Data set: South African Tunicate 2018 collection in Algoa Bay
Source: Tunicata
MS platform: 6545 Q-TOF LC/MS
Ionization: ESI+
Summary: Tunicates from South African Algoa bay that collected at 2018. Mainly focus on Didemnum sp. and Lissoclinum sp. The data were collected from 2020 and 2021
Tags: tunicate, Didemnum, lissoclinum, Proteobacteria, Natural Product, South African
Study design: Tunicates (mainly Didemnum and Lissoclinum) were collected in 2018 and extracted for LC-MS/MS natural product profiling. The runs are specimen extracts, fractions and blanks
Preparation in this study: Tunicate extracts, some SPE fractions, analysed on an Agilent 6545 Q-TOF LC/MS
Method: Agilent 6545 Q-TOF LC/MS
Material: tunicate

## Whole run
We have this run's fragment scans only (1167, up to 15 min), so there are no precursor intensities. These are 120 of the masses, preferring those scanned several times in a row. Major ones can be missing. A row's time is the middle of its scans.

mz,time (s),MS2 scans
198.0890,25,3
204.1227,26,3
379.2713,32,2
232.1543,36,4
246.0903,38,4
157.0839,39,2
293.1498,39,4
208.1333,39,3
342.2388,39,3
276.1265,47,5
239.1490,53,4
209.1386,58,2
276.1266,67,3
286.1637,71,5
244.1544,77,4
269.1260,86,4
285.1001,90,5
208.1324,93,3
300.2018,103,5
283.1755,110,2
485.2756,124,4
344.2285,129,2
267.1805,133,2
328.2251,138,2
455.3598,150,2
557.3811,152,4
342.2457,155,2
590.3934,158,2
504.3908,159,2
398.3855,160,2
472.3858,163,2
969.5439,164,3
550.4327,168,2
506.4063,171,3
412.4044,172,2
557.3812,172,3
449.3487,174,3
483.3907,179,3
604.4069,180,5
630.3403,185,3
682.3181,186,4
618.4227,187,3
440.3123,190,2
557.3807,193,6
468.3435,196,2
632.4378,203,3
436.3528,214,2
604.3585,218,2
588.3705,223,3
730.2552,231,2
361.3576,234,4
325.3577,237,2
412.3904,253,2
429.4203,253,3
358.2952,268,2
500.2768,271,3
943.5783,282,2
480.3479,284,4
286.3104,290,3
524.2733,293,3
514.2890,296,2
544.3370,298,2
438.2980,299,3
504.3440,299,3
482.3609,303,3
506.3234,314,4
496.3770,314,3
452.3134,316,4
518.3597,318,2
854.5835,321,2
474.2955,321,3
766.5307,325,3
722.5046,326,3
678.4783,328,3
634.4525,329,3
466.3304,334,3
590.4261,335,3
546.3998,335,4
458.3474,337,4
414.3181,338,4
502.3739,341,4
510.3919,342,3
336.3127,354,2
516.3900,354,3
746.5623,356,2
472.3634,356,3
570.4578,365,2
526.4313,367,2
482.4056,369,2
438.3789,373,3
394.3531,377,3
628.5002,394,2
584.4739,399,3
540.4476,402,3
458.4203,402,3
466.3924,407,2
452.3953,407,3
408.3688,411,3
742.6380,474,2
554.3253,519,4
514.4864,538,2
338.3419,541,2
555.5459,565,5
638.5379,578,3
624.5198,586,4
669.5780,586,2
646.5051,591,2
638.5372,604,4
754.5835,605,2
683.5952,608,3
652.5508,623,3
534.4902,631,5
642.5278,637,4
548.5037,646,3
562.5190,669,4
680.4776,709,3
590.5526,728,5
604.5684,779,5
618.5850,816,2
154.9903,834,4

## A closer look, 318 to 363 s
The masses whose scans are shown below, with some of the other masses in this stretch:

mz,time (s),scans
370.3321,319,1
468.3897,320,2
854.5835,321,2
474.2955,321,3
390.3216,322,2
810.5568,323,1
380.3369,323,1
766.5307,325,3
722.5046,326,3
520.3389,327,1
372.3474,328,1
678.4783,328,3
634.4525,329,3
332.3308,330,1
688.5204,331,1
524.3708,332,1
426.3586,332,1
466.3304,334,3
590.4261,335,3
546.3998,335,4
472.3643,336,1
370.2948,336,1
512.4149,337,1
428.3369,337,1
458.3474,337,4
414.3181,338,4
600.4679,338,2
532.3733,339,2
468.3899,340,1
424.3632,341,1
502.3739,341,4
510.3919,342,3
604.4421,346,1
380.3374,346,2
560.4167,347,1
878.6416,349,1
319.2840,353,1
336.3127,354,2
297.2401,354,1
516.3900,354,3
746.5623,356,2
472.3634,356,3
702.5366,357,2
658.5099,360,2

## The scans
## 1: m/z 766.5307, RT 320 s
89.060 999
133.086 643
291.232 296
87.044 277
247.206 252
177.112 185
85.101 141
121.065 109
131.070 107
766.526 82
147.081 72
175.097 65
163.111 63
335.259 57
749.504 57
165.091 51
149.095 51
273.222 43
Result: Tentatively CCCCCCCCCc1ccc(OCCOCCOCCOCCOCCOCCOCCOCCOCCOCCOCCOCCO)cc1 or a related isomer (C39H72O13, [M+NH4]+). (p = 0.52).
Structure candidates for C39H72O13 [M+NH4]+, most likely first: CCCCCCCCCc1ccc(OCCOCCOCCOCCOCCOCCOCCOCCOCCOCCOCCOCCO)cc1 (0.33) | CCCCCCC(C)(C)c1ccc(OCCOCCOCCOCCOCCOCCOCCOCCOCCOCCOCCOCCO)cc1 (0.04) | not listed (0.63)
Fragment ions: m/z 766.526 C39H76NO13+ (precursor) | m/z 749.504 C39H73O13+ loss of NH3 | m/z 335.259 C21H35O3+ | m/z 291.232 C19H31O2+ | m/z 273.222 C19H29O+ | m/z 247.206 C17H27O+ | m/z 177.112 C8H17O4+ | m/z 175.097 C8H15O4+ | m/z 165.091 C10H13O2+ | m/z 163.111 C11H15O+ | m/z 149.095 C10H13O+ | m/z 147.081 C10H11O+ | m/z 133.086 C6H13O3+ | m/z 131.070 C6H11O3+ | m/z 121.065 C8H9O+ | m/z 89.060 C4H9O2+ | m/z 87.044 C4H7O2+ | m/z 85.101 C6H13+

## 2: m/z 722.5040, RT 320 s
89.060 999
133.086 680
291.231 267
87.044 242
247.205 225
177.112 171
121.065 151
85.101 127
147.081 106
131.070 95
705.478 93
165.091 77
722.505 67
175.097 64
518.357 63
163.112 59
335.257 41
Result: Tentatively CCCCCCCCCc1ccc(OCCOCCOCCOCCOCCOCCOCCOCCOCCOCCOCCO)cc1 or a related isomer (C37H68O12, [M+NH4]+). (p = 0.52). Likely class: Phenol ethers.
Structure candidates for C37H68O12 [M+NH4]+, most likely first: CCCCCCCCCc1ccc(OCCOCCOCCOCCOCCOCCOCCOCCOCCOCCOCCO)cc1 (0.37) | CCCCCCC(C)(C)c1ccc(OCCOCCOCCOCCOCCOCCOCCOCCOCCOCCOCCO)cc1 (0.11) | CCC(C)CCC(CC)c1ccc(OCCOCCOCCOCCOCCOCCOCCOCCOCCOCCOCCO)cc1 (0.06) | not listed (0.46)
Fragment ions: m/z 722.505 C37H72NO12+ (precursor) | m/z 705.478 C37H69O12+ loss of NH3 | m/z 335.257 C21H35O3+ | m/z 291.231 C19H31O2+ | m/z 247.205 C17H27O+ | m/z 177.112 C8H17O4+ | m/z 175.097 C8H15O4+ | m/z 165.091 C10H13O2+ | m/z 163.112 C11H15O+ | m/z 147.081 C10H11O+ | m/z 133.086 C6H13O3+ | m/z 131.070 C6H11O3+ | m/z 121.065 C8H9O+ | m/z 89.060 C4H9O2+ | m/z 87.044 C4H7O2+ | m/z 85.101 C6H13+

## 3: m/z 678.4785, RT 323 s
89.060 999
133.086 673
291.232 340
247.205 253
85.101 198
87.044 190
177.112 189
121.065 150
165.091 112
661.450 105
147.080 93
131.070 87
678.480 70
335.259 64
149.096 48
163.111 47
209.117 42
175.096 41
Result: Tentatively CCCCCCCCCc1ccc(OCCOCCOCCOCCOCCOCCOCCOCCOCCOCCO)cc1 or a related isomer (C35H64O11, [M+NH4]+). (p = 0.52).
Structure candidates for C35H64O11 [M+NH4]+, most likely first: CCCCCCCCCc1ccc(OCCOCCOCCOCCOCCOCCOCCOCCOCCOCCO)cc1 (0.18) | CCCCCCC(C)(C)c1ccc(OCCOCCOCCOCCOCCOCCOCCOCCOCCOCCO)cc1 (0.14) | CC(C)CC(C)CC(C)c1ccc(OCCOCCOCCOCCOCCOCCOCCOCCOCCOCCO)cc1 (0.06) | not listed (0.62)
Fragment ions: m/z 678.480 C35H68NO11+ (precursor) | m/z 661.450 C35H65O11+ loss of NH3 | m/z 335.259 C21H35O3+ | m/z 291.232 C19H31O2+ | m/z 247.205 C17H27O+ | m/z 209.117 C12H17O3+ | m/z 177.112 C8H17O4+ | m/z 175.096 C8H15O4+ | m/z 165.091 C10H13O2+ | m/z 163.111 C11H15O+ | m/z 149.096 C10H13O+ | m/z 147.080 C10H11O+ | m/z 133.086 C6H13O3+ | m/z 131.070 C6H11O3+ | m/z 121.065 C8H9O+ | m/z 89.060 C4H9O2+ | m/z 87.044 C4H7O2+ | m/z 85.101 C6H13+

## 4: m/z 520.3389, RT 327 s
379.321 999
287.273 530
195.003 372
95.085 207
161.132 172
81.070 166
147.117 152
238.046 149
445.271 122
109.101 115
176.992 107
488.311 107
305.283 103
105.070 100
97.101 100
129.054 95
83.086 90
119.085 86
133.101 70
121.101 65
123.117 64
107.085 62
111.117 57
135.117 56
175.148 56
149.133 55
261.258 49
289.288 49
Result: Lipid: LPE 21:2 (C26H50NO7P, [M+H]+).
Fragment ions: m/z 488.311 C25H47NO6P+ loss of CH4O | m/z 445.271 C23H42O6P+ loss of C3H9NO | m/z 379.321 C24H43O3+ | m/z 305.283 C21H37O+ | m/z 289.288 C21H37+ | m/z 287.273 C21H35+ | m/z 261.258 C19H33+ | m/z 175.148 C13H19+ | m/z 161.132 C12H17+ | m/z 149.133 C11H17+ | m/z 147.117 C11H15+ | m/z 135.117 C10H15+ | m/z 133.101 C10H13+ | m/z 129.054 C6H9O3+ | m/z 123.117 C9H15+ | m/z 121.101 C9H13+ | m/z 119.085 C9H11+ | m/z 111.117 C8H15+ | m/z 109.101 C8H13+ | m/z 107.085 C8H11+ | m/z 105.070 C8H9+ | m/z 97.101 C7H13+ | m/z 95.085 C7H11+ | m/z 83.086 C6H11+ | m/z 81.070 C6H9+

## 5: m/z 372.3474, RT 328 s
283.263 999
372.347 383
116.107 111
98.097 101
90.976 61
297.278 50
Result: Ion C22H46NO3+, likely [M+H]+ of C22H45NO3; structure open. (p = 0.95).
Fragment ions: m/z 372.347 C22H46NO3+ (precursor) | m/z 297.278 C19H37O2+ loss of C3H9NO | m/z 283.263 C18H35O2+ loss of C4H11NO | m/z 116.107 C6H14NO+ | m/z 98.097 C6H12N+

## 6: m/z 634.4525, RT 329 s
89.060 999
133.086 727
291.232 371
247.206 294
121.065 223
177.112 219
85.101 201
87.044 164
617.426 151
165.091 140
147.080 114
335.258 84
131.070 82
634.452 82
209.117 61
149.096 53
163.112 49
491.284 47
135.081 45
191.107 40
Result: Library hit: Nonoxynol-9; C33H60O10; [M+NH4]+; c1cc(OCCOCCOCCOCCOCCOCCOCCOCCOCCO)ccc1CCCCCCCCC.
Fragment ions: m/z 634.452 C33H64NO10+ (precursor) | m/z 617.426 C33H61O10+ loss of NH3 | m/z 491.284 C24H43O10+ (*c1ccc(OCCOCCOCCOCCOCCOCCOCCOCCOCCO)cc1) | m/z 335.258 C21H35O3+ (*CCOCCOCCOc1ccc(CCCCCCCCC)cc1) | m/z 291.232 C19H31O2+ (*CCOCCOc1ccc(CCCCCCCCC)cc1) | m/z 247.206 C17H27O+ (*CCOc1ccc(CCCCCCCCC)cc1) | m/z 209.117 C12H17O3+ | m/z 191.107 C12H15O2+ | m/z 177.112 C8H17O4+ (*CCOCCOCCOCCO) | m/z 165.091 C10H13O2+ | m/z 163.112 C11H15O+ | m/z 149.096 C10H13O+ | m/z 147.080 C10H11O+ | m/z 135.081 C9H11O+ | m/z 133.086 C6H13O3+ (*CCOCCOCCO) | m/z 131.070 C6H11O3+ | m/z 121.065 C8H9O+ | m/z 89.060 C4H9O2+ (*CCOCCO) | m/z 87.044 C4H7O2+ | m/z 85.101 C6H13+ (*CCCCCC)

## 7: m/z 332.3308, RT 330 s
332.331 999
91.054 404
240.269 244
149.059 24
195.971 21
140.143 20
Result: Benzyl-dimethyl-tetradecylammonium, CCCCCCCCCCCCCC[N+](C)(C)Cc1ccccc1 or a close isomer (C23H42N, [M]+). (p = 0.99).
Fragment ions: m/z 332.331 C23H42N+ (precursor) | m/z 240.269 C16H34N+ loss of C7H8 | m/z 140.143 C9H18N+ | m/z 91.054 C7H7+

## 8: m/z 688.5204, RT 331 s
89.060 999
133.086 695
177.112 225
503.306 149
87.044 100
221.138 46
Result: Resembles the [M+NH4]+ spectrum of Polidocanol (CCCCCCCCCCCCOCCOCCOCCOCCOCCOCCOCCOCCOCCO, m/z 600.4681); the precursor differs by +C4H8O2. (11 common, 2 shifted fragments) Likely C34H70O12, observed as [M+NH4]+. Treat the relationship as a lead only.
Fragment ions: m/z 503.306 C22H47O12+ | m/z 221.138 C10H21O5+ | m/z 177.112 C8H17O4+ | m/z 133.086 C6H13O3+ | m/z 89.060 C4H9O2+ | m/z 87.044 C4H7O2+

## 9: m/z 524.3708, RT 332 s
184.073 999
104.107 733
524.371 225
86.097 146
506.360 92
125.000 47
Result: Fragments are those of a lysophosphatidylcholine. Mass fits LPC 18:0, C26H54NO7P, as [M+H]+. Branching and the place of the chain on the backbone are not determined.
Fragment ions: m/z 524.371 C26H55NO7P+ (precursor) | m/z 506.360 C26H53NO6P+ loss of H2O | m/z 184.073 C5H15NO4P+ | m/z 125.000 C2H6O4P+ | m/z 104.107 C5H14NO+ | m/z 86.097 C5H12N+

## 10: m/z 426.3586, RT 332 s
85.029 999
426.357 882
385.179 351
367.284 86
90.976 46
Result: acylcarnitine; CAR 18:1; C25H47NO4; [M+H]+.
Fragment ions: m/z 426.357 C25H48NO4+ (precursor) | m/z 367.284 C22H39O4+ loss of C3H9N | m/z 85.029 C4H5O2+

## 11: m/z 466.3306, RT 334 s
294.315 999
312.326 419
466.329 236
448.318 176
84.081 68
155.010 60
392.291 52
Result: Ion C23H49NO6P+, likely [M+H]+ of C23H48NO6P; structure open. (p = 0.97).
Fragment ions: m/z 466.329 C23H49NO6P+ (precursor) | m/z 448.318 C23H47NO5P+ loss of H2O | m/z 392.291 C20H43NO4P+ loss of C3H6O2 | m/z 312.326 C20H42NO+ | m/z 294.315 C20H40N+ | m/z 155.010 C3H8O5P+ | m/z 84.081 C5H10N+

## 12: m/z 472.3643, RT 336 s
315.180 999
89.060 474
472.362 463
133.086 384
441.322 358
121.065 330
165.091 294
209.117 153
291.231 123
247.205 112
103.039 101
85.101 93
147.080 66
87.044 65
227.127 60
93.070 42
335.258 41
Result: Ion formula probably C26H50NO6+. (p = 0.51).
Fragment ions: m/z 472.362 C26H50NO6+ (precursor) | m/z 441.322 C25H45O6+ loss of CH5N | m/z 315.180 C16H27O6+ | m/z 247.205 C17H27O+ | m/z 227.127 C12H19O4+ | m/z 209.117 C12H17O3+ | m/z 165.091 C10H13O2+ | m/z 147.080 C10H11O+ | m/z 121.065 C8H9O+ | m/z 103.039 C4H7O3+ | m/z 93.070 C7H9+ | m/z 87.044 C4H7O2+ | m/z 85.101 C6H13+

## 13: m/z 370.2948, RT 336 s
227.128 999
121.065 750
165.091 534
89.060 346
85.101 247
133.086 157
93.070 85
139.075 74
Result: Ion C21H40NO4+, likely [M+NH4]+ of C21H36O4; structure open. (p = 0.99).
Structure candidates for C21H36O4 [M+NH4]+, most likely first: CCCCCCC(C)(C)c1ccc(OCCOCCOCCO)cc1 (0.29) | not listed (0.71)
Fragment ions: m/z 227.128 C12H19O4+ | m/z 165.091 C10H13O2+ | m/z 139.075 C8H11O2+ | m/z 121.065 C8H9O+ | m/z 93.070 C7H9+ | m/z 85.101 C6H13+

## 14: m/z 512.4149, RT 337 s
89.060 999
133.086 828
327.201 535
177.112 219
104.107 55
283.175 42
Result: Ion C26H58NO8+, likely [M+NH4]+ of C26H54O8; structure open. (p = 0.96). Likely class: Organooxygen compounds.
Fragment ions: m/z 327.201 C14H31O8+ | m/z 283.175 C12H27O7+ | m/z 177.112 C8H17O4+ | m/z 133.086 C6H13O3+ | m/z 89.060 C4H9O2+

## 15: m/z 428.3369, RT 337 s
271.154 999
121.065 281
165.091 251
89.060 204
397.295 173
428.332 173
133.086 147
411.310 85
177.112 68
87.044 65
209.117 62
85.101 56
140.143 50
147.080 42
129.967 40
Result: Composition C24H46NO5+; not identified further. (p = 0.98).
Fragment ions: m/z 428.332 C24H46NO5+ (precursor) | m/z 411.310 C24H43O5+ loss of NH3 | m/z 397.295 C23H41O5+ loss of CH5N | m/z 271.154 C14H23O5+ | m/z 209.117 C12H17O3+ | m/z 165.091 C10H13O2+ | m/z 147.080 C10H11O+ | m/z 121.065 C8H9O+ | m/z 87.044 C4H7O2+ | m/z 85.101 C6H13+

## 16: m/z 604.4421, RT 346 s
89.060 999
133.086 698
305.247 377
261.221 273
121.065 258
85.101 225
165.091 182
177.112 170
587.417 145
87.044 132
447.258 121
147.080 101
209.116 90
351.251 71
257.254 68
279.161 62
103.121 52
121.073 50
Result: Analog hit: Nonoxynol-9 | CCCCCCCCCc1ccc(OCCOCCOCCOCCOCCOCCOCCOCCOCCO)cc1 | [M+NH4]+ | delta -30.0106 | -CH2O. (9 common, 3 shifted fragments) Formula C32H58O9, [M+NH4]+. Treat the relationship as a lead only.
Fragment ions: m/z 587.417 C32H59O9+ loss of NH3 | m/z 305.247 C20H33O2+ | m/z 261.221 C18H29O+ | m/z 209.116 C12H17O3+ | m/z 165.091 C10H13O2+ | m/z 147.080 C10H11O+ | m/z 121.065 C8H9O+ | m/z 87.044 C4H7O2+ | m/z 85.101 C6H13+

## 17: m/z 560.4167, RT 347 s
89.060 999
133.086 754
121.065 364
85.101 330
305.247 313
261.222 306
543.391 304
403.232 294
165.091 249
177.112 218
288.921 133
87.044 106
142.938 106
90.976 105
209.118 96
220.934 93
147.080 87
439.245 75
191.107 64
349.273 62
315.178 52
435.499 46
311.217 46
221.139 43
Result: Ion C30H58NO8+, likely [M+NH4]+ of C30H54O8; structure open. (p = 0.98).
Fragment ions: m/z 543.391 C30H55O8+ loss of NH3 | m/z 403.232 C20H35O8+ | m/z 315.178 C16H27O6+ | m/z 305.247 C20H33O2+ | m/z 261.222 C18H29O+ | m/z 209.118 C12H17O3+ | m/z 191.107 C12H15O2+ | m/z 165.091 C10H13O2+ | m/z 147.080 C10H11O+ | m/z 121.065 C8H9O+ | m/z 87.044 C4H7O2+ | m/z 85.101 C6H13+

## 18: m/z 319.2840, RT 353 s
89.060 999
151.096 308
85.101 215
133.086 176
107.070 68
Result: Level 3: C18H38O4 | [M+H]+ | Triethylene Glycol Monododecyl Ether or isomer | CCCCCCCCCCCCOCCOCCOCCO Chain, branch and double-bond positions are not determined.
Fragment ions: m/z 151.096 C6H15O4+ | m/z 107.070 C4H11O3+ | m/z 85.101 C6H13+

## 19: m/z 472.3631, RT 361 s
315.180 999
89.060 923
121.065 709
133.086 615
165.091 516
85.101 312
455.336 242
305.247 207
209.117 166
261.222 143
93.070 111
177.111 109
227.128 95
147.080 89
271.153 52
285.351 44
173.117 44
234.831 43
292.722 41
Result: Ion C26H50NO6+, likely [M+NH4]+ of C26H46O6; structure open. (p = 0.99).
Structure candidates for C26H46O6 [M+NH4]+, most likely first: CCCCCCCC(C)(C)c1ccc(OCCOCCOCCOCCOCCO)cc1 (in silico) (0.07) | CCCCCCCCCCc1ccc(OCCOCCOCCOCCOCCO)cc1 (in silico) (0.06) | not listed (0.87)
Fragment ions: m/z 455.336 C26H47O6+ loss of NH3 | m/z 315.180 C16H27O6+ | m/z 271.153 C14H23O5+ | m/z 227.128 C12H19O4+ | m/z 209.117 C12H17O3+ | m/z 173.117 C9H17O3+ | m/z 165.091 C10H13O2+ | m/z 147.080 C10H11O+ | m/z 121.065 C8H9O+ | m/z 93.070 C7H9+ | m/z 85.101 C6H13+

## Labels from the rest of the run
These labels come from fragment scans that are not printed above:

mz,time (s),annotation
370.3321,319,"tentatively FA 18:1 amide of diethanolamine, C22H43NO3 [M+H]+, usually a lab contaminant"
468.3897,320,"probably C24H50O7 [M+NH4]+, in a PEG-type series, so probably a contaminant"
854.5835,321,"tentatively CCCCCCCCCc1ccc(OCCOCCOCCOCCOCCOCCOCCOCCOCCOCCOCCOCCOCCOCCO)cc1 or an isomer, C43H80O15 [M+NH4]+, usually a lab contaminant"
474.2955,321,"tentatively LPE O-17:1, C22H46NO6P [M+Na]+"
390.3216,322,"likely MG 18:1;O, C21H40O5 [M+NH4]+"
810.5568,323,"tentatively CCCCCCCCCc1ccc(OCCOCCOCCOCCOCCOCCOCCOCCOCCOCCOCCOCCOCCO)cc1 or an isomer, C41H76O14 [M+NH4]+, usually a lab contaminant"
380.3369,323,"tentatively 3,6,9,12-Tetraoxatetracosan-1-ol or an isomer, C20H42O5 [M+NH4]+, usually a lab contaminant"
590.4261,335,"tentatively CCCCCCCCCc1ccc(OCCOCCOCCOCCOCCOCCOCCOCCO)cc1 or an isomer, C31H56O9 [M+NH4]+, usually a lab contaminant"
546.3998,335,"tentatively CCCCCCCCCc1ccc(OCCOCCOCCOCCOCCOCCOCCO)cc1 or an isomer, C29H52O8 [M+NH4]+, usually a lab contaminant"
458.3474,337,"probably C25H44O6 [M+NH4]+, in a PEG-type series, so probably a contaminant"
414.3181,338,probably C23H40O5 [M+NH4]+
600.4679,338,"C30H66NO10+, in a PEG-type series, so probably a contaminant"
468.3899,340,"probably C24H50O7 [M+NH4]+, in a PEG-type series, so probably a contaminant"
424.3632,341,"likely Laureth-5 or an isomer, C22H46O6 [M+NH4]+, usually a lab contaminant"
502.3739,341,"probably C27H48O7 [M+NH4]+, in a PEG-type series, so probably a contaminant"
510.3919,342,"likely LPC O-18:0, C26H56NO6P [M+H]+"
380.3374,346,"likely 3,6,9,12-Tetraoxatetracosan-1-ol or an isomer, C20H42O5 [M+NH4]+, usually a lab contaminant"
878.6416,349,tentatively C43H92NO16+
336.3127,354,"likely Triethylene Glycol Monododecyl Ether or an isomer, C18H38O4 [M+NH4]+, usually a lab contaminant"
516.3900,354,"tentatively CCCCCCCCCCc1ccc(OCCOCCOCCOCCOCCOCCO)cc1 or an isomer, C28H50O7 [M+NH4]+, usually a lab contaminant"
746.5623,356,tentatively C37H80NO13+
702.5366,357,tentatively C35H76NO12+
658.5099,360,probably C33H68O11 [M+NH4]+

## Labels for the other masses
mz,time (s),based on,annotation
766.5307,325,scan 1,"tentatively CCCCCCCCCc1ccc(OCCOCCOCCOCCOCCOCCOCCOCCOCCOCCOCCOCCO)cc1 or an isomer, C39H72O13 [M+NH4]+, usually a lab contaminant"
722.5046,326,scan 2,"tentatively CCCCCCCCCc1ccc(OCCOCCOCCOCCOCCOCCOCCOCCOCCOCCOCCO)cc1 or an isomer, C37H68O12 [M+NH4]+, usually a lab contaminant"
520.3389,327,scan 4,"LPE 21:2, C26H50NO7P [M+H]+"
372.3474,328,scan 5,probably C22H45NO3 [M+H]+
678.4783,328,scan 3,"tentatively CCCCCCCCCc1ccc(OCCOCCOCCOCCOCCOCCOCCOCCOCCOCCO)cc1 or an isomer, C35H64O11 [M+NH4]+, usually a lab contaminant"
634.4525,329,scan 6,"putatively Nonoxynol-9, C33H60O10 [M+NH4]+, usually a lab contaminant"
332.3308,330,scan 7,"Benzyl-dimethyl-tetradecylammonium or an isomer, C23H42N [M]+, usually a lab contaminant"
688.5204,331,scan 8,"probably C34H70O12 [M+NH4]+, in a PEG-type series, so probably a contaminant"
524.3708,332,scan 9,"LPC 18:0, C26H54NO7P [M+H]+"
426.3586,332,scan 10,"CAR 18:1, C25H47NO4 [M+H]+"
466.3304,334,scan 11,probably C23H48NO6P [M+H]+
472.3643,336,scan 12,"tentatively C26H50NO6+, in a PEG-type series, so probably a contaminant"
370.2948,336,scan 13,probably C21H36O4 [M+NH4]+
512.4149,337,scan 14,"probably C26H54O8 [M+NH4]+, in a PEG-type series, so probably a contaminant"
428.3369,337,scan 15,"C24H46NO5+, in a PEG-type series, so probably a contaminant"
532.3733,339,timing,probably [M+Na]+ of the molecule that gives 510.3919 (likely LPC O-18:0)
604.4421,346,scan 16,"probably C32H58O9 [M+NH4]+, in a PEG-type series, so probably a contaminant"
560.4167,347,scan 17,"probably C30H54O8 [M+NH4]+, in a PEG-type series, so probably a contaminant"
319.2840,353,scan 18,"tentatively Triethylene Glycol Monododecyl Ether or an isomer, C18H38O4 [M+H]+, usually a lab contaminant"
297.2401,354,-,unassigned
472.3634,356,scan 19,"probably C26H46O6 [M+NH4]+, in a PEG-type series, so probably a contaminant"

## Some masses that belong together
- At 342 s, 2 masses probably come from one molecule, likely LPC O-18:0 (C26H56NO6P): 510.3919 [M+H]+ and 532.3733 [M+Na]+.